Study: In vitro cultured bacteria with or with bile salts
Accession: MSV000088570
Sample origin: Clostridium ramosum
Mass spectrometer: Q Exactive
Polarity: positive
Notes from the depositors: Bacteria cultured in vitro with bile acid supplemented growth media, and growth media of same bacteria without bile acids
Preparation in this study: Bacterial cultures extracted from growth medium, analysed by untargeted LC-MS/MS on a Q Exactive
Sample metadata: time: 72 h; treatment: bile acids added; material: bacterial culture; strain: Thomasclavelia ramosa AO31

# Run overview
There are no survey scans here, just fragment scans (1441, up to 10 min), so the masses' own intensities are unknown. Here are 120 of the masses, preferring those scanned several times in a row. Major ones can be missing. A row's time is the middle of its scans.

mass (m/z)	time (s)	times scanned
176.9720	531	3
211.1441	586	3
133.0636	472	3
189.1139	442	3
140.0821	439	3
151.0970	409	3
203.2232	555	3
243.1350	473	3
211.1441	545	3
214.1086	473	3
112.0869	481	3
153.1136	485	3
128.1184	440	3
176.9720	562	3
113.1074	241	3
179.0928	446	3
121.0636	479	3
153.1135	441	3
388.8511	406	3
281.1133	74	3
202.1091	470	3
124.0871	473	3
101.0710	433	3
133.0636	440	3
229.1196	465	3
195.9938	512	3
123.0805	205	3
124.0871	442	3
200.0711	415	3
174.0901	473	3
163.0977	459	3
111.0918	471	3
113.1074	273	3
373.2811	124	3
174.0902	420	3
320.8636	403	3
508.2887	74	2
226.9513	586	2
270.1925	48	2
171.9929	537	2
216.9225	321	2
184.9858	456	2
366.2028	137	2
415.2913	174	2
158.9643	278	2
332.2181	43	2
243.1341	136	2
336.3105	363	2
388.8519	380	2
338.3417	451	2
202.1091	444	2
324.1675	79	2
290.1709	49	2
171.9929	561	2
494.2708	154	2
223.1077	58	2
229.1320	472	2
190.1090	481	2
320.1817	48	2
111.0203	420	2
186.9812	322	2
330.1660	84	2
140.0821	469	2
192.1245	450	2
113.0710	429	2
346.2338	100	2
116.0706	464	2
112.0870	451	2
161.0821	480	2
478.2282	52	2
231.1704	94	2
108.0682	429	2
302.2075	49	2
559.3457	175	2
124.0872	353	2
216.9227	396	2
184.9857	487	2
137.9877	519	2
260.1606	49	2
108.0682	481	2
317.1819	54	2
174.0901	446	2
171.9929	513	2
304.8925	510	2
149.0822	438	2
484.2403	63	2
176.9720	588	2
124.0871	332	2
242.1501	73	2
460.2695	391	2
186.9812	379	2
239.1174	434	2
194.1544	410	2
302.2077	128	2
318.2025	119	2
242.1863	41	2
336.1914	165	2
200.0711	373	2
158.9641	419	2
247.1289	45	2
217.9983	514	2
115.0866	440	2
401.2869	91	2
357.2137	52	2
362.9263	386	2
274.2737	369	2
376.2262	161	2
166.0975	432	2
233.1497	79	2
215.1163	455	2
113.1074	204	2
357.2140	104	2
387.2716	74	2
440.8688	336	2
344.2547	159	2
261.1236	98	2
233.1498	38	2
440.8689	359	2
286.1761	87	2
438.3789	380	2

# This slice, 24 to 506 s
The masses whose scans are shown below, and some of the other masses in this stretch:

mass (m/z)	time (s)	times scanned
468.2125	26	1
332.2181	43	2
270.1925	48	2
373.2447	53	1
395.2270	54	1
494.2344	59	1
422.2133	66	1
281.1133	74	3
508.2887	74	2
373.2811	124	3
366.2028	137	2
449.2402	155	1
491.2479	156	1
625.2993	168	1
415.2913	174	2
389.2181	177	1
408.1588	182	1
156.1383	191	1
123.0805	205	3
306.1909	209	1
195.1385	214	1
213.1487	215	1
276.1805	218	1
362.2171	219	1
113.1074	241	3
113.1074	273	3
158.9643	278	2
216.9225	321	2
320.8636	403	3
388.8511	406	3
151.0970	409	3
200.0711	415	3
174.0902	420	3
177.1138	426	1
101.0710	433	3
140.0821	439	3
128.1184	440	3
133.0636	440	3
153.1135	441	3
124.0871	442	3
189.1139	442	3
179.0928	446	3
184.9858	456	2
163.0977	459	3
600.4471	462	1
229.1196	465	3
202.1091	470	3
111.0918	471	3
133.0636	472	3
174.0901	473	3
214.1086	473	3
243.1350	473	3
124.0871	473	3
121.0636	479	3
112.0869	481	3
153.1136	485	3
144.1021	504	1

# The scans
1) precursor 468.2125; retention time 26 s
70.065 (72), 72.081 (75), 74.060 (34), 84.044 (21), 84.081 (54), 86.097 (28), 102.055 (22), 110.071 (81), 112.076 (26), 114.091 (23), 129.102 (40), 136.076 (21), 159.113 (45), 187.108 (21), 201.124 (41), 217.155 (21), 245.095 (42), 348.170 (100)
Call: Candidate ion formulas, none certain: C25H30N3O6+, score 0.60. If right, neutral C25H29N3O6, [M+H]+. Assuming C25H30N3O6+: fragments: 348.170 C21H22N3O2+, 217.155 C10H21N2O3+, 201.124 C9H17N2O3+, 187.108 C8H15N2O3+, 159.113 C7H15N2O2+, 136.076 C8H10NO+, 129.102 C6H13N2O+, 114.091 C6H12NO+, 110.071 C5H8N3+, 102.055 C4H8NO2+, 86.097 C5H12N+, 84.081 C5H10N+, 84.044 C4H6NO+, 74.060 C3H8NO+, 72.081 C4H10N+, 70.065 C4H8N+.

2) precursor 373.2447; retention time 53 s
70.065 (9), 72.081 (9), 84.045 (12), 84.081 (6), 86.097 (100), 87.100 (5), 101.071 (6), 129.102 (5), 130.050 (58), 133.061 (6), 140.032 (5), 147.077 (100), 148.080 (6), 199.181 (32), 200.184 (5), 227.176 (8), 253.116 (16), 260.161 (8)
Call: Tentatively Ile-Ile-Gln, CCC(C)C(N)C(=O)NC(C(=O)NC(CCC(N)=O)C(=O)O)C(C)CC or a related isomer (C17H32N4O5, [M+H]+). (p = 0.52).
Structure candidates for C17H32N4O5 [M+H]+, most likely first: Ile-Ile-Gln, CCC(C)C(N)C(=O)NC(C(=O)NC(CCC(N)=O)C(=O)O)C(C)CC, p=0.12; Ile-Leu-Gln, CCC(C)C(N)C(=O)NC(CC(C)C)C(=O)NC(CCC(N)=O)C(=O)O, p=0.04; Leu-Leu-Gln, CC(C)CC(N)C(=O)NC(CC(C)C)C(=O)NC(CCC(N)=O)C(=O)O, p=0.03; other, p=0.81
Peaks: 260.161 C11H22N3O4+; 227.176 C12H23N2O2+; 199.181 C11H23N2O+; 147.077 C5H11N2O3+; 133.061 C4H9N2O3+; 130.050 C5H8NO3+; 129.102 C6H13N2O+; 101.071 C4H9N2O+; 86.097 C5H12N+; 84.081 C5H10N+; 84.045 C4H6NO+; 72.081 C4H10N+; 70.065 C4H8N+

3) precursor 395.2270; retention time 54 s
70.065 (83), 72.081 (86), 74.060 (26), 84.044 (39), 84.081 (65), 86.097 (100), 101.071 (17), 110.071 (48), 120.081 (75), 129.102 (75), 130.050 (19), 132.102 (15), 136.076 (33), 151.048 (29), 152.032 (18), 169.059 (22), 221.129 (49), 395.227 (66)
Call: Comes out with scan 2, and together they fit one molecule, C17H32N4O5, as [M+H]+ there and [M+Na]+ here. Tentatively Ile-Ile-Gln, CCC(C)C(N)C(=O)NC(C(=O)NC(CCC(N)=O)C(=O)O)C(C)CC or a related isomer (C17H32N4O5, [M+Na]+). Another ion of the same compound would help confirm this. (p = 0.52).
Peaks: 395.227 C17H32N4NaO5+ (precursor); 221.129 C12H17N2O2+; 169.059 C5H10N2NaO3+; 152.032 C5H7NNaO3+; 151.048 C5H8N2NaO2+; 136.076 C8H10NO+; 132.102 C6H14NO2+; 130.050 C5H8NO3+; 129.102 C6H13N2O+; 120.081 C8H10N+; 110.071 C5H8N3+; 101.071 C4H9N2O+; 86.097 C5H12N+; 84.081 C5H10N+; 84.044 C4H6NO+; 74.060 C3H8NO+; 72.081 C4H10N+; 70.065 C4H8N+

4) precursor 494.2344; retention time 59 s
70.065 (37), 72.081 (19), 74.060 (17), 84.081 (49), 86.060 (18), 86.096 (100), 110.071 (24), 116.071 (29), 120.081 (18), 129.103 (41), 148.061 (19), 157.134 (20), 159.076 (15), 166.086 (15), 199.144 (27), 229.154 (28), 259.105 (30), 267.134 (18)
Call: Candidate ion formulas, none certain: C20H36N3O11+, score 0.22. Small ions: 159.076 C6H11N2O3+, 157.134 C8H17N2O+, 148.061 C5H10NO4+, 129.103 C6H13N2O+, 120.081 C8H10N+, 116.071 C5H10NO2+, 110.071 C5H8N3+, 86.096 C5H12N+, 86.060 C4H8NO+, 84.081 C5H10N+, 74.060 C3H8NO+, 72.081 C4H10N+, 70.065 C4H8N+.

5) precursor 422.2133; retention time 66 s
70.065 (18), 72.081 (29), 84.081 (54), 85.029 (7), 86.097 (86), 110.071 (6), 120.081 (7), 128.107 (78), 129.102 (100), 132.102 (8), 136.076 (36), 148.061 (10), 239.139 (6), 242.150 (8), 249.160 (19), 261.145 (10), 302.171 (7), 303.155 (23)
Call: Best ion formula, uncertain: C17H32N3O9+. Another ion of the same compound would help confirm this. (p = 0.87).
Peaks: 303.155 C13H23N2O6+; 302.171 C13H24N3O5+; 261.145 C11H21N2O5+; 249.160 C14H21N2O2+; 242.150 C11H20N3O3+; 239.139 C12H19N2O3+; 148.061 C5H10NO4+; 136.076 C8H10NO+; 132.102 C6H14NO2+; 129.102 C6H13N2O+; 128.107 C7H14NO+; 120.081 C8H10N+; 110.071 C5H8N3+; 86.097 C5H12N+; 85.029 C4H5O2+; 84.081 C5H10N+; 72.081 C4H10N+; 70.065 C4H8N+

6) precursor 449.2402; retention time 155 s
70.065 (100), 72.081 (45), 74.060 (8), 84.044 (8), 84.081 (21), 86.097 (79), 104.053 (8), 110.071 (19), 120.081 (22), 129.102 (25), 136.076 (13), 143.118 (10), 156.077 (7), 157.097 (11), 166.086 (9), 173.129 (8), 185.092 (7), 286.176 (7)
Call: Best ion formula, uncertain: C22H33N4O6+. (p = 0.56).
Peaks: 286.176 C13H24N3O4+; 185.092 C8H13N2O3+; 173.129 C8H17N2O2+; 166.086 C9H12NO2+; 157.097 C7H13N2O2+; 156.077 C6H10N3O2+; 143.118 C7H15N2O+; 136.076 C8H10NO+; 129.102 C6H13N2O+; 120.081 C8H10N+; 110.071 C5H8N3+; 86.097 C5H12N+; 84.081 C5H10N+; 84.044 C4H6NO+; 74.060 C3H8NO+; 72.081 C4H10N+; 70.065 C4H8N+

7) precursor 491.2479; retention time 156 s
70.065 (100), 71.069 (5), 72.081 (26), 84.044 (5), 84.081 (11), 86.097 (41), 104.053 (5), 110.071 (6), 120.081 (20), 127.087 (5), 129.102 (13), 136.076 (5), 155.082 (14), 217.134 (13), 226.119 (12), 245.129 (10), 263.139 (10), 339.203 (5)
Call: Best ion formula, uncertain: C24H35N4O7+. (p = 0.67).
Peaks: 339.203 C16H27N4O4+; 263.139 C14H19N2O3+; 245.129 C14H17N2O2+; 226.119 C10H16N3O3+; 217.134 C13H17N2O+; 155.082 C7H11N2O2+; 136.076 C8H10NO+; 129.102 C6H13N2O+; 127.087 C6H11N2O+; 120.081 C8H10N+; 110.071 C5H8N3+; 86.097 C5H12N+; 84.081 C5H10N+; 84.044 C4H6NO+; 72.081 C4H10N+; 70.065 C4H8N+

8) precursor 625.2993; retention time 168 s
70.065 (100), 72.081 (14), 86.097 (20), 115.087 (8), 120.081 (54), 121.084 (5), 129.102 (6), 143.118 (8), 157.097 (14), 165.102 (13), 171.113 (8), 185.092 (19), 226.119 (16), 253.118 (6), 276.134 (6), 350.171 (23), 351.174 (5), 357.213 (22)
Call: Tentatively NC(=O)CCC(NC(=O)C(N)Cc1ccccc1)C(=O)N1CCCC1C(=O)NC(CO)C(=O)NC(Cc1ccccc1)C(=O)O or a related isomer (C31H40N6O8, [M+H]+). (p = 0.58). Likely class: Carboxylic acids and derivatives.
Peaks: 357.213 C16H29N4O5+; 350.171 C17H24N3O5+; 276.134 C14H18N3O3+; 253.118 C12H17N2O4+; 226.119 C10H16N3O3+; 185.092 C8H13N2O3+; 171.113 C8H15N2O2+; 165.102 C9H13N2O+; 157.097 C7H13N2O2+; 143.118 C7H15N2O+; 129.102 C6H13N2O+; 120.081 C8H10N+; 115.087 C5H11N2O+; 86.097 C5H12N+; 72.081 C4H10N+; 70.065 C4H8N+

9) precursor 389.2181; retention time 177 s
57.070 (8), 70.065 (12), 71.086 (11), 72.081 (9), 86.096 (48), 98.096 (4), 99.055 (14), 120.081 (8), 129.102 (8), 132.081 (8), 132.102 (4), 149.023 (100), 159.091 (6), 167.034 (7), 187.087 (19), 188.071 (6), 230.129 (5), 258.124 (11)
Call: Tentatively CCC(C)C(NC(=O)C(C)N)C(=O)NC(Cc1c[nH]c2ccccc12)C(=O)O or a related isomer (C20H28N4O4, [M+H]+). (p = 0.51).
Peaks: 258.124 C14H16N3O2+; 230.129 C13H16N3O+; 188.071 C11H10NO2+; 187.087 C11H11N2O+; 167.034 C8H7O4+; 159.091 C10H11N2+; 149.023 C8H5O3+; 132.102 C6H14NO2+; 132.081 C9H10N+; 129.102 C6H13N2O+; 120.081 C8H10N+; 99.055 C4H7N2O+; 98.096 C6H12N+; 86.096 C5H12N+; 72.081 C4H10N+; 71.086 C5H11+; 70.065 C4H8N+; 57.070 C4H9+

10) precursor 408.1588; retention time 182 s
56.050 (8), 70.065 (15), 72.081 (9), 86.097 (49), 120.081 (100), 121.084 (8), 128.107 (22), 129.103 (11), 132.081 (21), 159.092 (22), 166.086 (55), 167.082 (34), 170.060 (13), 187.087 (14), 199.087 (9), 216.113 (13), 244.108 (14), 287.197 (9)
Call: Best ion formula, uncertain: C19H26N3O5S+. (p = 0.51).
Peaks: 244.108 C13H14N3O2+; 216.113 C12H14N3O+; 199.087 C12H11N2O+; 187.087 C11H11N2O+; 167.082 C8H11N2O2+; 166.086 C9H12NO2+; 159.092 C10H11N2+; 132.081 C9H10N+; 129.103 C6H13N2O+; 128.107 C7H14NO+; 120.081 C8H10N+; 86.097 C5H12N+; 72.081 C4H10N+; 70.065 C4H8N+; 56.050 C3H6N+

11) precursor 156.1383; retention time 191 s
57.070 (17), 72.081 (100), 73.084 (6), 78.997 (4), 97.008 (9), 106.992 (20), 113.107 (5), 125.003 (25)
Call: Ion C9H18NO+, likely [M+H]+ of C9H17NO; structure open. (p = 0.81).
Peaks: 72.081 C4H10N+; 57.070 C4H9+

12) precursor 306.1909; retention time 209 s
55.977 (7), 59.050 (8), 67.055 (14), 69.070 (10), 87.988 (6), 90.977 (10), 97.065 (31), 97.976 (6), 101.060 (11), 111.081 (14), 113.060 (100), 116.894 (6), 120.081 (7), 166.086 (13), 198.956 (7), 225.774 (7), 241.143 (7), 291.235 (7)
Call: Ion C14H28NO6+, likely [M+NH4]+ of C14H24O6; structure open. (p = 0.83).
Peaks: 241.143 C13H21O4+; 166.086 C9H12NO2+; 113.060 C6H9O2+; 111.081 C7H11O+; 101.060 C5H9O2+; 97.065 C6H9O+; 69.070 C5H9+; 67.055 C5H7+; 59.050 C3H7O+

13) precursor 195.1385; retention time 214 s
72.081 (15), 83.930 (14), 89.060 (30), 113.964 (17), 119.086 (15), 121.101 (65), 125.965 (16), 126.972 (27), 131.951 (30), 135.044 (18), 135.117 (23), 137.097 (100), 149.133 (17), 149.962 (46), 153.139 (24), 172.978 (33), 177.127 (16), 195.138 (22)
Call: Precursor loses H2O to 177.127, CH2O2 to 149.133, C2H4O2 to 135.117. Small ions: 153.139 C9H17N2+, 149.133 C11H17+, 137.097 C9H13O+, 135.117 C10H15+, 121.101 C9H13+, 119.086 C9H11+, 89.060 C4H9O2+, 72.081 C4H10N+.

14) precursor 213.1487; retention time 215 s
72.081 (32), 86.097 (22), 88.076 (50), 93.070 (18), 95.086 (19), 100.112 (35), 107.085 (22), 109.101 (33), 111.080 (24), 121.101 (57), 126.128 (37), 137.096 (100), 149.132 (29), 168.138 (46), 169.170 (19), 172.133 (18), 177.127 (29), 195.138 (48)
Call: Precursor loses H2O to 195.138, 2 H2O to 177.127, CH2O2 + H2O to 149.132. Small ions: 168.138 C10H18NO+, 149.132 C11H17+, 137.096 C9H13O+, 121.101 C9H13+, 111.080 C7H11O+, 109.101 C8H13+, 107.085 C8H11+, 95.086 C7H11+, 93.070 C7H9+.

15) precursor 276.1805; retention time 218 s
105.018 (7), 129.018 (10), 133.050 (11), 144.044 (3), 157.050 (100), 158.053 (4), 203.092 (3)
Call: Best ion formula, uncertain: C13H26NO5+. A better scan would help confirm this. Some main peaks are unassigned, so the spectrum may be mixed.

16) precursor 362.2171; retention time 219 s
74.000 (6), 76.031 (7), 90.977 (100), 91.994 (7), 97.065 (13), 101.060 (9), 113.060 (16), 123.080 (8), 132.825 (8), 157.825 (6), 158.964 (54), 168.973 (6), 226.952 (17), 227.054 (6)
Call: Composition C17H32NO7+; not identified further. A better scan would help confirm this. Some main peaks are unassigned, so the spectrum may be mixed.

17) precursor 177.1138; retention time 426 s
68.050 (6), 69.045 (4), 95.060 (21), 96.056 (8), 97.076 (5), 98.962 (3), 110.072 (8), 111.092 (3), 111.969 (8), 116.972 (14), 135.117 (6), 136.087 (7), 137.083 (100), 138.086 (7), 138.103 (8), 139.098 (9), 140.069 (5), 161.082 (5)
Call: Best ion formula, uncertain: C9H13N4+. Another ion of the same compound would help confirm this. (p = 0.84).
Peaks: 161.082 C8H9N4+; 139.098 C6H11N4+; 138.103 C7H12N3+; 137.083 C6H9N4+; 136.087 C7H10N3+; 110.072 C5H8N3+; 97.076 C5H9N2+; 96.056 C4H6N3+; 95.060 C5H7N2+; 68.050 C4H6N+

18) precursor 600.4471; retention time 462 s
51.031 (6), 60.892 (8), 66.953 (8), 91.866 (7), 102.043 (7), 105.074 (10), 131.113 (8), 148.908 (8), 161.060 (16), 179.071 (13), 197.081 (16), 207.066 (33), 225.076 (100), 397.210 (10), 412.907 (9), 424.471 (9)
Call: Ion C33H62NO8+, likely [M+NH4]+ of C33H58O8; structure open. A better scan would help confirm this. (p = 0.77).
Peaks: 225.076 C11H13O5+; 207.066 C11H11O4+; 197.081 C10H13O4+; 179.071 C10H11O3+; 161.060 C10H9O2+

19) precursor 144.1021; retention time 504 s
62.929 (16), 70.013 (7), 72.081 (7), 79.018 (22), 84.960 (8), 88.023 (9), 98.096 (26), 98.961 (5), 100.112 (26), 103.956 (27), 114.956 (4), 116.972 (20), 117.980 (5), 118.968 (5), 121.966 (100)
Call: Composition C7H14NO2+; not identified further. A better scan would help confirm this. Some main peaks are unassigned, so the spectrum may be mixed.

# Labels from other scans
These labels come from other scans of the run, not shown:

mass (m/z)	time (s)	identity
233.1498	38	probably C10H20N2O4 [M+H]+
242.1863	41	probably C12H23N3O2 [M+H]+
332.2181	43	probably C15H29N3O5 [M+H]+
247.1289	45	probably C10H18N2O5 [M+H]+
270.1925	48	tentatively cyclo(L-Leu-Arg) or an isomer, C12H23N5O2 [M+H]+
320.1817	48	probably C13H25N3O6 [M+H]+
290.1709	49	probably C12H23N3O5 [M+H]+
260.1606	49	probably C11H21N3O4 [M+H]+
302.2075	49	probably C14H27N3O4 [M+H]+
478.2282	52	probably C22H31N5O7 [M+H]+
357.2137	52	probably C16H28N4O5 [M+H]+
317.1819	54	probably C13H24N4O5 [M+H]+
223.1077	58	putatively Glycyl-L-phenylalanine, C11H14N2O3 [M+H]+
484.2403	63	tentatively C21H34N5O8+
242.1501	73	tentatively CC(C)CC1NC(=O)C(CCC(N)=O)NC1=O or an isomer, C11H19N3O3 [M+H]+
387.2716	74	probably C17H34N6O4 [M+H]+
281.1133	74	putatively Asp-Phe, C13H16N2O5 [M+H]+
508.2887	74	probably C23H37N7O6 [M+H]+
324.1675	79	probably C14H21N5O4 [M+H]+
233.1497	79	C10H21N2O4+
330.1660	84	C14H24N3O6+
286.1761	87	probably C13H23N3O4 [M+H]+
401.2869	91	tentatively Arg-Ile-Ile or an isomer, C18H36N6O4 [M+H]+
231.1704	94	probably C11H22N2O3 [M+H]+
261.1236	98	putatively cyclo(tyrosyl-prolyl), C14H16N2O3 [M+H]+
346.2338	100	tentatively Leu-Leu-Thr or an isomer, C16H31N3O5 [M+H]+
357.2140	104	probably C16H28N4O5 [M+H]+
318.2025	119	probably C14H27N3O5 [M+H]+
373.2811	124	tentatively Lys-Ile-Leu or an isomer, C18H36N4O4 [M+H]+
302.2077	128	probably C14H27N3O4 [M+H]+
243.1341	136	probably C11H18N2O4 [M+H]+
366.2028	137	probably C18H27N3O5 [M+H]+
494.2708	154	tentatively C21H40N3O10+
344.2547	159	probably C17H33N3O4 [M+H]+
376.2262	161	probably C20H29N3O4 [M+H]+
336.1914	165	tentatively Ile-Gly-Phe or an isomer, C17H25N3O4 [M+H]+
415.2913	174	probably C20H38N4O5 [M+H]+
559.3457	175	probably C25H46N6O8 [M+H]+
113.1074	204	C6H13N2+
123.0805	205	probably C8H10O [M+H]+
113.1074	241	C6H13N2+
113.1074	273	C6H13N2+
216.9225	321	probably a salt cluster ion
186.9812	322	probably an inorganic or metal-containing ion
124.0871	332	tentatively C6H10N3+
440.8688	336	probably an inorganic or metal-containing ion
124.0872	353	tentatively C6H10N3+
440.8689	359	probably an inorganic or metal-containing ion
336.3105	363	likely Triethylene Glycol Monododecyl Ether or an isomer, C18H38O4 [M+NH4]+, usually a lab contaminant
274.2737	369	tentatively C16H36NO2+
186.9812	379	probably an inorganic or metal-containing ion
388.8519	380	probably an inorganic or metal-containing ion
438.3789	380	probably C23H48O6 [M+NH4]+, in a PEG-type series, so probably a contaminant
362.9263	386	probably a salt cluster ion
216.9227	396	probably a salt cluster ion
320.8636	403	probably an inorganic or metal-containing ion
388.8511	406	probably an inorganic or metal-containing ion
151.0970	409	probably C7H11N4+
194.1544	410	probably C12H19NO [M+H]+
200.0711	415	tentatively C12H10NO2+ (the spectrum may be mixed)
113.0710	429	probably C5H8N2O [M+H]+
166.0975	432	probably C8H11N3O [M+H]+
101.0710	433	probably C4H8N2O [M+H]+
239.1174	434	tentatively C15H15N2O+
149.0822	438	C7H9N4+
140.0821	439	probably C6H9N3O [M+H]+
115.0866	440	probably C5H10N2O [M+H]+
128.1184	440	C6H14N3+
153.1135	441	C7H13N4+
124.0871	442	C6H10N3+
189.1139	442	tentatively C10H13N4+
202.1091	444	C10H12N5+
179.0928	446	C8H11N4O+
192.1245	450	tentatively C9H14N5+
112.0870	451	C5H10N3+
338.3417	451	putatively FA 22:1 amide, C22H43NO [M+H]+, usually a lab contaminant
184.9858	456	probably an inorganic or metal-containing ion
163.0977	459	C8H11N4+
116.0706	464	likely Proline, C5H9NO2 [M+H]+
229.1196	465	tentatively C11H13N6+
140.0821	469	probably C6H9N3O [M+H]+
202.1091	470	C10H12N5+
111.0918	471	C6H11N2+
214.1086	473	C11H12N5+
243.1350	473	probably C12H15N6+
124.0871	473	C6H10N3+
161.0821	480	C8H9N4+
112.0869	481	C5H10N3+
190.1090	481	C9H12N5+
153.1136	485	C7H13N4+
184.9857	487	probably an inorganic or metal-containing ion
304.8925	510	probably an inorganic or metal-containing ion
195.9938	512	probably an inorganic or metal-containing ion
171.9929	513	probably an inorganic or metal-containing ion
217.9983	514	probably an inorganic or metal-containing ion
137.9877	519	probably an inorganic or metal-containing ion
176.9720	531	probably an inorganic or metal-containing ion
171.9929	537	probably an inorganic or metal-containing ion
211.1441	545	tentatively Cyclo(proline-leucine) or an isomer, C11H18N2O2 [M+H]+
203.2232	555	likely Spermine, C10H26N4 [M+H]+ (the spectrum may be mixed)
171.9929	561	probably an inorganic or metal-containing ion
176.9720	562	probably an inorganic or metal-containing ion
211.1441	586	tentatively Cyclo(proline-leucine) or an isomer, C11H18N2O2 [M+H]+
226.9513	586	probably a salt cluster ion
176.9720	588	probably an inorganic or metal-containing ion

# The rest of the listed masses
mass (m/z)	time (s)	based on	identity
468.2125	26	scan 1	unlabelled
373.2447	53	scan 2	tentatively Ile-Ile-Gln or an isomer, C17H32N4O5 [M+H]+
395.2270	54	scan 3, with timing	probably [M+Na]+ of the molecule that gives 373.2447 (tentatively Ile-Ile-Gln or an isomer)
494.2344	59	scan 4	unlabelled
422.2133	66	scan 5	tentatively C17H32N3O9+
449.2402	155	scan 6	tentatively C22H33N4O6+
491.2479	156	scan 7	tentatively C24H35N4O7+
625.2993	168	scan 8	tentatively NC(=O)CCC(NC(=O)C(N)Cc1ccccc1)C(=O)N1CCCC1C(=O)NC(CO)C(=O)NC(Cc1ccccc1)C(=O)O or an isomer, C31H40N6O8 [M+H]+
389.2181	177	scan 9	tentatively CCC(C)C(NC(=O)C(C)N)C(=O)NC(Cc1c[nH]c2ccccc12)C(=O)O or an isomer, C20H28N4O4 [M+H]+
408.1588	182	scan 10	tentatively C19H26N3O5S+
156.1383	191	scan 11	probably C9H17NO [M+H]+
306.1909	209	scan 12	probably C14H24O6 [M+NH4]+
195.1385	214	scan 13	unlabelled
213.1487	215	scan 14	unlabelled
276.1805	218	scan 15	tentatively C13H26NO5+ (the spectrum may be mixed)
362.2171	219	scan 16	probably C17H32NO7+ (the spectrum may be mixed)
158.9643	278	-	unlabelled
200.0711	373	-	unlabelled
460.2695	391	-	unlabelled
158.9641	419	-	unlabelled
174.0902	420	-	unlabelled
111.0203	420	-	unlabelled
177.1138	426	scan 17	tentatively C9H13N4+
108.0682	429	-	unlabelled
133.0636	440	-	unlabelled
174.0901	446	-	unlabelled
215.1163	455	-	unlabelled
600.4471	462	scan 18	probably C33H58O8 [M+NH4]+
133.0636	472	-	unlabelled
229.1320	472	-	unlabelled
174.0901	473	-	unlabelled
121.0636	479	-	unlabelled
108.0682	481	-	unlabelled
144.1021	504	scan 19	probably C7H14NO2+ (the spectrum may be mixed)

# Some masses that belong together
- At 53 s, 2 masses probably come from one molecule, tentatively Ile-Ile-Gln or an isomer (C17H32N4O5): 373.2447 [M+H]+ and 395.2270 [M+Na]+.